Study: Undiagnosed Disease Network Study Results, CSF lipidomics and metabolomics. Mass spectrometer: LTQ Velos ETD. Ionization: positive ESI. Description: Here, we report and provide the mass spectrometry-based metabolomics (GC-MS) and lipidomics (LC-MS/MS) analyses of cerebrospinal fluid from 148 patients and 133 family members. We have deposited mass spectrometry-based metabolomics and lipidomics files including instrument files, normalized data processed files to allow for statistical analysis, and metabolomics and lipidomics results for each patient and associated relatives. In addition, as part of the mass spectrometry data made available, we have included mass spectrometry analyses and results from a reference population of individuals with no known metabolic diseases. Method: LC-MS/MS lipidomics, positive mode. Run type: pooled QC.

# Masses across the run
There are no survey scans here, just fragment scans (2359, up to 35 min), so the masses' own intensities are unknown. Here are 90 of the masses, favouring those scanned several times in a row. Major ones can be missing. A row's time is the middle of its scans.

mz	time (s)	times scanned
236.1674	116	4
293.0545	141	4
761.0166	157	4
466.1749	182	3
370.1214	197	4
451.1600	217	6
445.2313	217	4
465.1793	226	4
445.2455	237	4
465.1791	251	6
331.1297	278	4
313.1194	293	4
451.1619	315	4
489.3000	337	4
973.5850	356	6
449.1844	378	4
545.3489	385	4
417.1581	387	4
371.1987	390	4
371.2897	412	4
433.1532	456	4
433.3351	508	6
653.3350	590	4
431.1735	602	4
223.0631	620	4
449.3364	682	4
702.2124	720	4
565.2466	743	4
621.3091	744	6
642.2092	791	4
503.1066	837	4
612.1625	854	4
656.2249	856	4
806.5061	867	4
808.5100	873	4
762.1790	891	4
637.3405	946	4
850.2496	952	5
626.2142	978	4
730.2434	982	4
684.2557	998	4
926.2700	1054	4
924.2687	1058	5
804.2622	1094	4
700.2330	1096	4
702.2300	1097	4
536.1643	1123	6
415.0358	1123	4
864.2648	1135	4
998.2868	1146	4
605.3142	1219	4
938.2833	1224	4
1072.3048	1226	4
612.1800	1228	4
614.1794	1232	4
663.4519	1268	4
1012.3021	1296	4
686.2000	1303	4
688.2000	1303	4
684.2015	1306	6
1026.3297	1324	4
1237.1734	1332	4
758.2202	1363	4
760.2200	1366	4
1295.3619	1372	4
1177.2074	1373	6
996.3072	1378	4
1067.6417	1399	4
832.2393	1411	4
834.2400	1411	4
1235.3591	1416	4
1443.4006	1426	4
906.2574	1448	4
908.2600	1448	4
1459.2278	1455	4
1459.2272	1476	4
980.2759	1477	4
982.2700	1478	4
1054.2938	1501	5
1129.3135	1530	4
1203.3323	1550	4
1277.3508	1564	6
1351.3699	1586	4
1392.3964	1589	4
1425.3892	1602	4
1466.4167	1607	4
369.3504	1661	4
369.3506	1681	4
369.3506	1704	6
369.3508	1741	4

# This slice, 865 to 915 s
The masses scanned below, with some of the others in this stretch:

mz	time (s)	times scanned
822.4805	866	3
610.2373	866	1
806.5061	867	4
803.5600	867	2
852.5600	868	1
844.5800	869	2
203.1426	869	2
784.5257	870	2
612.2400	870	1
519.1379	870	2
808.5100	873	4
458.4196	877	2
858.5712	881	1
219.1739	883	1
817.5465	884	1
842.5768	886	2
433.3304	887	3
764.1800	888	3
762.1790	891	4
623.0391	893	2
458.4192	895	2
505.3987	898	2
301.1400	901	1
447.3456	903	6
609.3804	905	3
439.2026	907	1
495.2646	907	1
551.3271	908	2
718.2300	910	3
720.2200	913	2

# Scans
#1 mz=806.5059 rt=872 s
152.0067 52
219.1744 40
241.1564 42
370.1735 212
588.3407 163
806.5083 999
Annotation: [M+Na]+ of C48H69N3O6; a weak lead is CC(C)Cc1cc(Cn2c(=O)n(Cc3cc(CC(C)C)c(O)c(C(C)(C)C)c3)c(=O)n(Cc3cc(CC(C)C)c(O)c(C(C)(C)C)c3)c2=O)cc(C(C)(C)C)c1O or something close to it. Estimated probability 0.51. Class: Benzene and substituted derivatives.
Assigned peaks:
  152.0067 = C3H3N3NaO3+
  219.1744 = C15H23O+
  241.1564 = C15H22NaO+
  370.1735 = C18H25N3NaO4+
  588.3407 = C33H47N3NaO5+
  806.5083 = C48H69N3NaO6+ precursor

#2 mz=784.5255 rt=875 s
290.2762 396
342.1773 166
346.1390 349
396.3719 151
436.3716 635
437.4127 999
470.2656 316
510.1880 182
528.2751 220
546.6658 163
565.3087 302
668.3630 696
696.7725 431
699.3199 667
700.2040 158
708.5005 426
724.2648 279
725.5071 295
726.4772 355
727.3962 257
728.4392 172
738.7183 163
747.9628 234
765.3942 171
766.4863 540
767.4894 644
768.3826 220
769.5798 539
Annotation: Comes out with scan 1, and together they fit one molecule, C48H69N3O6, as [M+Na]+ there and [M+H]+ here. That would make the ion C48H70N3O6+.

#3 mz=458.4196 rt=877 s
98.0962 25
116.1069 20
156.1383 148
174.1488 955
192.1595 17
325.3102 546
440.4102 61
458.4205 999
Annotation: C27H56NO4+; most likely C27H55NO4 as [M+H]+. No structure assigned. Estimated probability 0.94.
Assigned peaks:
  156.1383 = C9H18NO+
  174.1488 = C9H20NO2+
  325.3102 = C21H41O2+
  440.4102 = C27H54NO3+ loss of H2O
  458.4205 = C27H56NO4+ precursor
Candidates for C27H55NO4 [M+H]+, with the chance of each:
  CCCCCCCCCCCCCCCCCC(=O)OC(C)CN(CC(C)O)CC(C)O (in silico) 0.10
  something else 0.90

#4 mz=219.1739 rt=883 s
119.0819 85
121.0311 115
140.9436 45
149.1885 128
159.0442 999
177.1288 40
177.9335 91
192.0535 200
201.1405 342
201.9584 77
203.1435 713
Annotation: Tentative composition C15H23O+. This spectrum alone may not be enough to confirm it. Much of the strong signal is not assigned to this ion.

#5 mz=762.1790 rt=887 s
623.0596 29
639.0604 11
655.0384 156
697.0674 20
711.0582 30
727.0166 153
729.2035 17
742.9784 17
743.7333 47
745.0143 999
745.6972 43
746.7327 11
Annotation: Likely siloxane background ion. This scan alone may not settle the call. Estimated probability 0.93.

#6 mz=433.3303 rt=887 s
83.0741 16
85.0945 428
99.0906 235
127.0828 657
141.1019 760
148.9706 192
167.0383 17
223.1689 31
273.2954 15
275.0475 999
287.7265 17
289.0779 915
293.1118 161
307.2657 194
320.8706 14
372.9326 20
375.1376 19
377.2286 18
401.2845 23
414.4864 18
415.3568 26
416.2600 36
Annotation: Composition C27H45O4+; not identified further. This scan alone may not settle the call. Much of the strong signal is not assigned to this ion.

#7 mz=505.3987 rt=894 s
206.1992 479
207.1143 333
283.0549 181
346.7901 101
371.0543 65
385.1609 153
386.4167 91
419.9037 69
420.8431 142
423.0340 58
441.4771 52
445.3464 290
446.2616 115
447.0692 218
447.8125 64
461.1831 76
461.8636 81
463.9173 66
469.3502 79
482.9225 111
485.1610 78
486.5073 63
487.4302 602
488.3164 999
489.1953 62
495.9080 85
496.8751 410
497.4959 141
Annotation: Tentative composition C30H53N2O4+. This scan alone may not settle the call.

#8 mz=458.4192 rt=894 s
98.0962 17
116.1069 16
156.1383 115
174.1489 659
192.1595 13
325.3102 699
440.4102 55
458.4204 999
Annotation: C27H56NO4+; most likely C27H55NO4 as [M+H]+. No structure assigned. Estimated probability 0.94.
Assigned peaks:
  156.1383 = C9H18NO+
  174.1489 = C9H20NO2+
  325.3102 = C21H41O2+
  440.4102 = C27H54NO3+ loss of H2O
  458.4204 = C27H56NO4+ precursor
Candidates for C27H55NO4 [M+H]+, with the chance of each:
  CCCCCCCCCCCCCCCCCC(=O)OC(C)CN(CC(C)O)CC(C)O (in silico) 0.10
  something else 0.90

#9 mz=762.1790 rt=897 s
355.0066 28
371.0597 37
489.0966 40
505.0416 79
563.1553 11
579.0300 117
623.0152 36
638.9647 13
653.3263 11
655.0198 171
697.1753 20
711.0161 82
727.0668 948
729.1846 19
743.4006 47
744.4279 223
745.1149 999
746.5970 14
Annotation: Likely siloxane background ion. This scan alone may not settle the call. Estimated probability 0.93.

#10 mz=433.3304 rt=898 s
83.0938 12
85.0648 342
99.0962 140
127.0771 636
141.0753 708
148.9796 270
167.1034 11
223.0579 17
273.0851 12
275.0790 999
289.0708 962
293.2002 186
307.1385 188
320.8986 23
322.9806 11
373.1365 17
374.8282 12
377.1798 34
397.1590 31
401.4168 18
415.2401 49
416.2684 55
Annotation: Tentative composition C27H45O4+. This scan alone may not settle the call. Much of the strong signal is not assigned to this ion.

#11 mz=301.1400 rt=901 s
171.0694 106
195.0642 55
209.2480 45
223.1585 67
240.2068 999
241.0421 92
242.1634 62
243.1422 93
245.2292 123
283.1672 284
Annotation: Composition C16H22NaO4+; not identified further. This ion alone may not settle the call.

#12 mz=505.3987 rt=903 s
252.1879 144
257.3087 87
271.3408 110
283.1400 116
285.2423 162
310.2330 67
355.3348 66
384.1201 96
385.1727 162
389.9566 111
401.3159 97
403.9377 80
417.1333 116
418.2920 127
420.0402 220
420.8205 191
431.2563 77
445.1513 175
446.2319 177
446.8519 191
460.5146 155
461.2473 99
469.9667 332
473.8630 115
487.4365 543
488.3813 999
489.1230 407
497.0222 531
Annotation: Tentative composition C30H53N2O4+. This scan alone may not settle the call. Much of the strong signal is not assigned to this ion.

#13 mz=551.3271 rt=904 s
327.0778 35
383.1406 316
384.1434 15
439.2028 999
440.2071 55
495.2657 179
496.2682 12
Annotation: [M+H]+ of C34H47O4P; best candidate, uncertain: bis(2,4-ditert-butylphenyl) phenyl phosphate, CC(C)(C)c1ccc(OP(=O)(Oc2ccccc2)Oc2ccc(C(C)(C)C)cc2C(C)(C)C)c(C(C)(C)C)c1. Estimated probability 0.55.
Assigned peaks:
  383.1406 = C22H24O4P+
  439.2028 = C26H32O4P+
  495.2657 = C30H40O4P+ loss of C4H8
Candidates for C34H47O4P [M+H]+, with the chance of each:
  bis(2,4-ditert-butylphenyl) phenyl phosphate, CC(C)(C)c1ccc(OP(=O)(Oc2ccccc2)Oc2ccc(C(C)(C)C)cc2C(C)(C)C)c(C(C)(C)C)c1 0.55
  something else 0.45

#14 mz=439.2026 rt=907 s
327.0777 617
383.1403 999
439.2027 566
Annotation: C26H32O4P+; most likely C26H31O4P as [M+H]+. No structure assigned. Estimated probability 0.78.
Assigned peaks:
  327.0777 = C18H16O4P+
  383.1403 = C22H24O4P+ loss of C4H8
  439.2027 = C26H32O4P+ precursor

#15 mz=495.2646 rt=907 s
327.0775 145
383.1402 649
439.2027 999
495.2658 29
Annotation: [M+H]+ of C30H39O4P; best candidate, uncertain: tris(4-tert-butylphenyl) phosphate, CC(C)(C)c1ccc(OP(=O)(Oc2ccc(C(C)(C)C)cc2)Oc2ccc(C(C)(C)C)cc2)cc1. Estimated probability 0.53. Class: Organic phosphoric acids and derivatives.
Assigned peaks:
  327.0775 = C18H16O4P+
  383.1402 = C22H24O4P+
  439.2027 = C26H32O4P+ loss of C4H8
  495.2658 = C30H40O4P+ precursor
Candidates for C30H39O4P [M+H]+, with the chance of each:
  tris(4-tert-butylphenyl) phosphate, CC(C)(C)c1ccc(OP(=O)(Oc2ccc(C(C)(C)C)cc2)Oc2ccc(C(C)(C)C)cc2)cc1 0.53
  Tris(tert-butylphenyl) phosphate, CC(C)(C)c1ccccc1OP(=O)(Oc1ccccc1C(C)(C)C)Oc1ccccc1C(C)(C)C 0.09
  tris[4-(2-methylpropyl)phenyl] phosphate, CC(C)Cc1ccc(OP(=O)(Oc2ccc(CC(C)C)cc2)Oc2ccc(CC(C)C)cc2)cc1 0.06
  something else 0.32

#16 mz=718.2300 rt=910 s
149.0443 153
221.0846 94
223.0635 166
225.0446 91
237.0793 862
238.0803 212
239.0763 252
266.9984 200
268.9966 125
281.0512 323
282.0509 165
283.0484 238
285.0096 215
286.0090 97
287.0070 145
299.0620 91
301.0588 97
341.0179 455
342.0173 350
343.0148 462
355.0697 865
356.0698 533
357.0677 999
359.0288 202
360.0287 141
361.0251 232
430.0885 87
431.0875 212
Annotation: By mass alone: 149.0443 C5H9O5+. Formula: undetermined. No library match.

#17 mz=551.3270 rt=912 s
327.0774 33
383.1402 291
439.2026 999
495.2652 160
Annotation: [M+H]+ of C34H47O4P; best candidate, uncertain: bis(2,4-ditert-butylphenyl) phenyl phosphate, CC(C)(C)c1ccc(OP(=O)(Oc2ccccc2)Oc2ccc(C(C)(C)C)cc2C(C)(C)C)c(C(C)(C)C)c1. Estimated probability 0.55.
Assigned peaks:
  383.1402 = C22H24O4P+
  439.2026 = C26H32O4P+
  495.2652 = C30H40O4P+ loss of C4H8
Candidates for C34H47O4P [M+H]+, with the chance of each:
  bis(2,4-ditert-butylphenyl) phenyl phosphate, CC(C)(C)c1ccc(OP(=O)(Oc2ccccc2)Oc2ccc(C(C)(C)C)cc2C(C)(C)C)c(C(C)(C)C)c1 0.55
  something else 0.45

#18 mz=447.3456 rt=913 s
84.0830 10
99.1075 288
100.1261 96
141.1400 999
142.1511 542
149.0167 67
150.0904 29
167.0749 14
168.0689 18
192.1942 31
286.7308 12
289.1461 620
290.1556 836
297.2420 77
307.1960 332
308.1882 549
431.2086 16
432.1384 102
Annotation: Tentative composition C28H47O4+. This scan alone may not settle the call. Much of the strong signal is not assigned to this ion.

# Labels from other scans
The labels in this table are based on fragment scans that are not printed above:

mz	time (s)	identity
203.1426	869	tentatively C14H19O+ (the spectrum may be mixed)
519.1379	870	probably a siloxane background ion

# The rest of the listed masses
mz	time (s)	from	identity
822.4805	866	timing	probably [M+K]+ of the molecule that gives 806.5061 (C48H69N3O6), usually a lab contaminant
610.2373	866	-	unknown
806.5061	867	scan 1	tentatively CC(C)Cc1cc(Cn2c(=O)n(Cc3cc(CC(C)C)c(O)c(C(C)(C)C)c3)c(=O)n(Cc3cc(CC(C)C)c(O)c(C(C)(C)C)c3)c2=O)cc(C(C)(C)C)c1O or an isomer, C48H69N3O6 [M+Na]+, usually a lab contaminant
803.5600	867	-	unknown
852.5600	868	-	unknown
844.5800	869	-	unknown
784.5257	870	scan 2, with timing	probably [M+H]+ of the molecule that gives 806.5061 (C48H69N3O6), usually a lab contaminant
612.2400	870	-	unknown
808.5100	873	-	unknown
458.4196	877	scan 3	probably C27H55NO4 [M+H]+
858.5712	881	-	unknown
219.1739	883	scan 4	tentatively C15H23O+ (the spectrum may be mixed)
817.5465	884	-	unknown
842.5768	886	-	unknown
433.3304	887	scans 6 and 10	probably C27H45O4+ (the spectrum may be mixed)
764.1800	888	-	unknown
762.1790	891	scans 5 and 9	probably a siloxane background ion
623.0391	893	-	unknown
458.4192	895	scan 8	probably C27H55NO4 [M+H]+
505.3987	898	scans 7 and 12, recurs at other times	tentatively C30H53N2O4+ (perhaps background, or a peak's tail)
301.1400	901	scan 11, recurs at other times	probably C16H22NaO4+ (perhaps background, or a peak's tail)
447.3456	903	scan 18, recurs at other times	tentatively C28H47O4+ (the spectrum may be mixed) (perhaps background, or a peak's tail)
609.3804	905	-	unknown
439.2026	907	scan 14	probably C26H31O4P [M+H]+
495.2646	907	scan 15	tentatively tris(4-tert-butylphenyl) phosphate, C30H39O4P [M+H]+, usually a lab contaminant
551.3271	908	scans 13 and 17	tentatively bis(2,4-ditert-butylphenyl) phenyl phosphate, C34H47O4P [M+H]+, usually a lab contaminant
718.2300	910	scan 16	unknown
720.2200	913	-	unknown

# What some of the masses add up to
- At 867 s, 3 masses probably come from one molecule, tentatively CC(C)Cc1cc(Cn2c(=O)n(Cc3cc(CC(C)C)c(O)c(C(C)(C)C)c3)c(=O)n(Cc3cc(CC(C)C)c(O)c(C(C)(C)C)c3)c2=O)cc(C(C)(C)C)c1O or an isomer (C48H69N3O6), usually a lab contaminant: 806.5061 [M+Na]+, 784.5257 [M+H]+ and 822.4805 [M+K]+.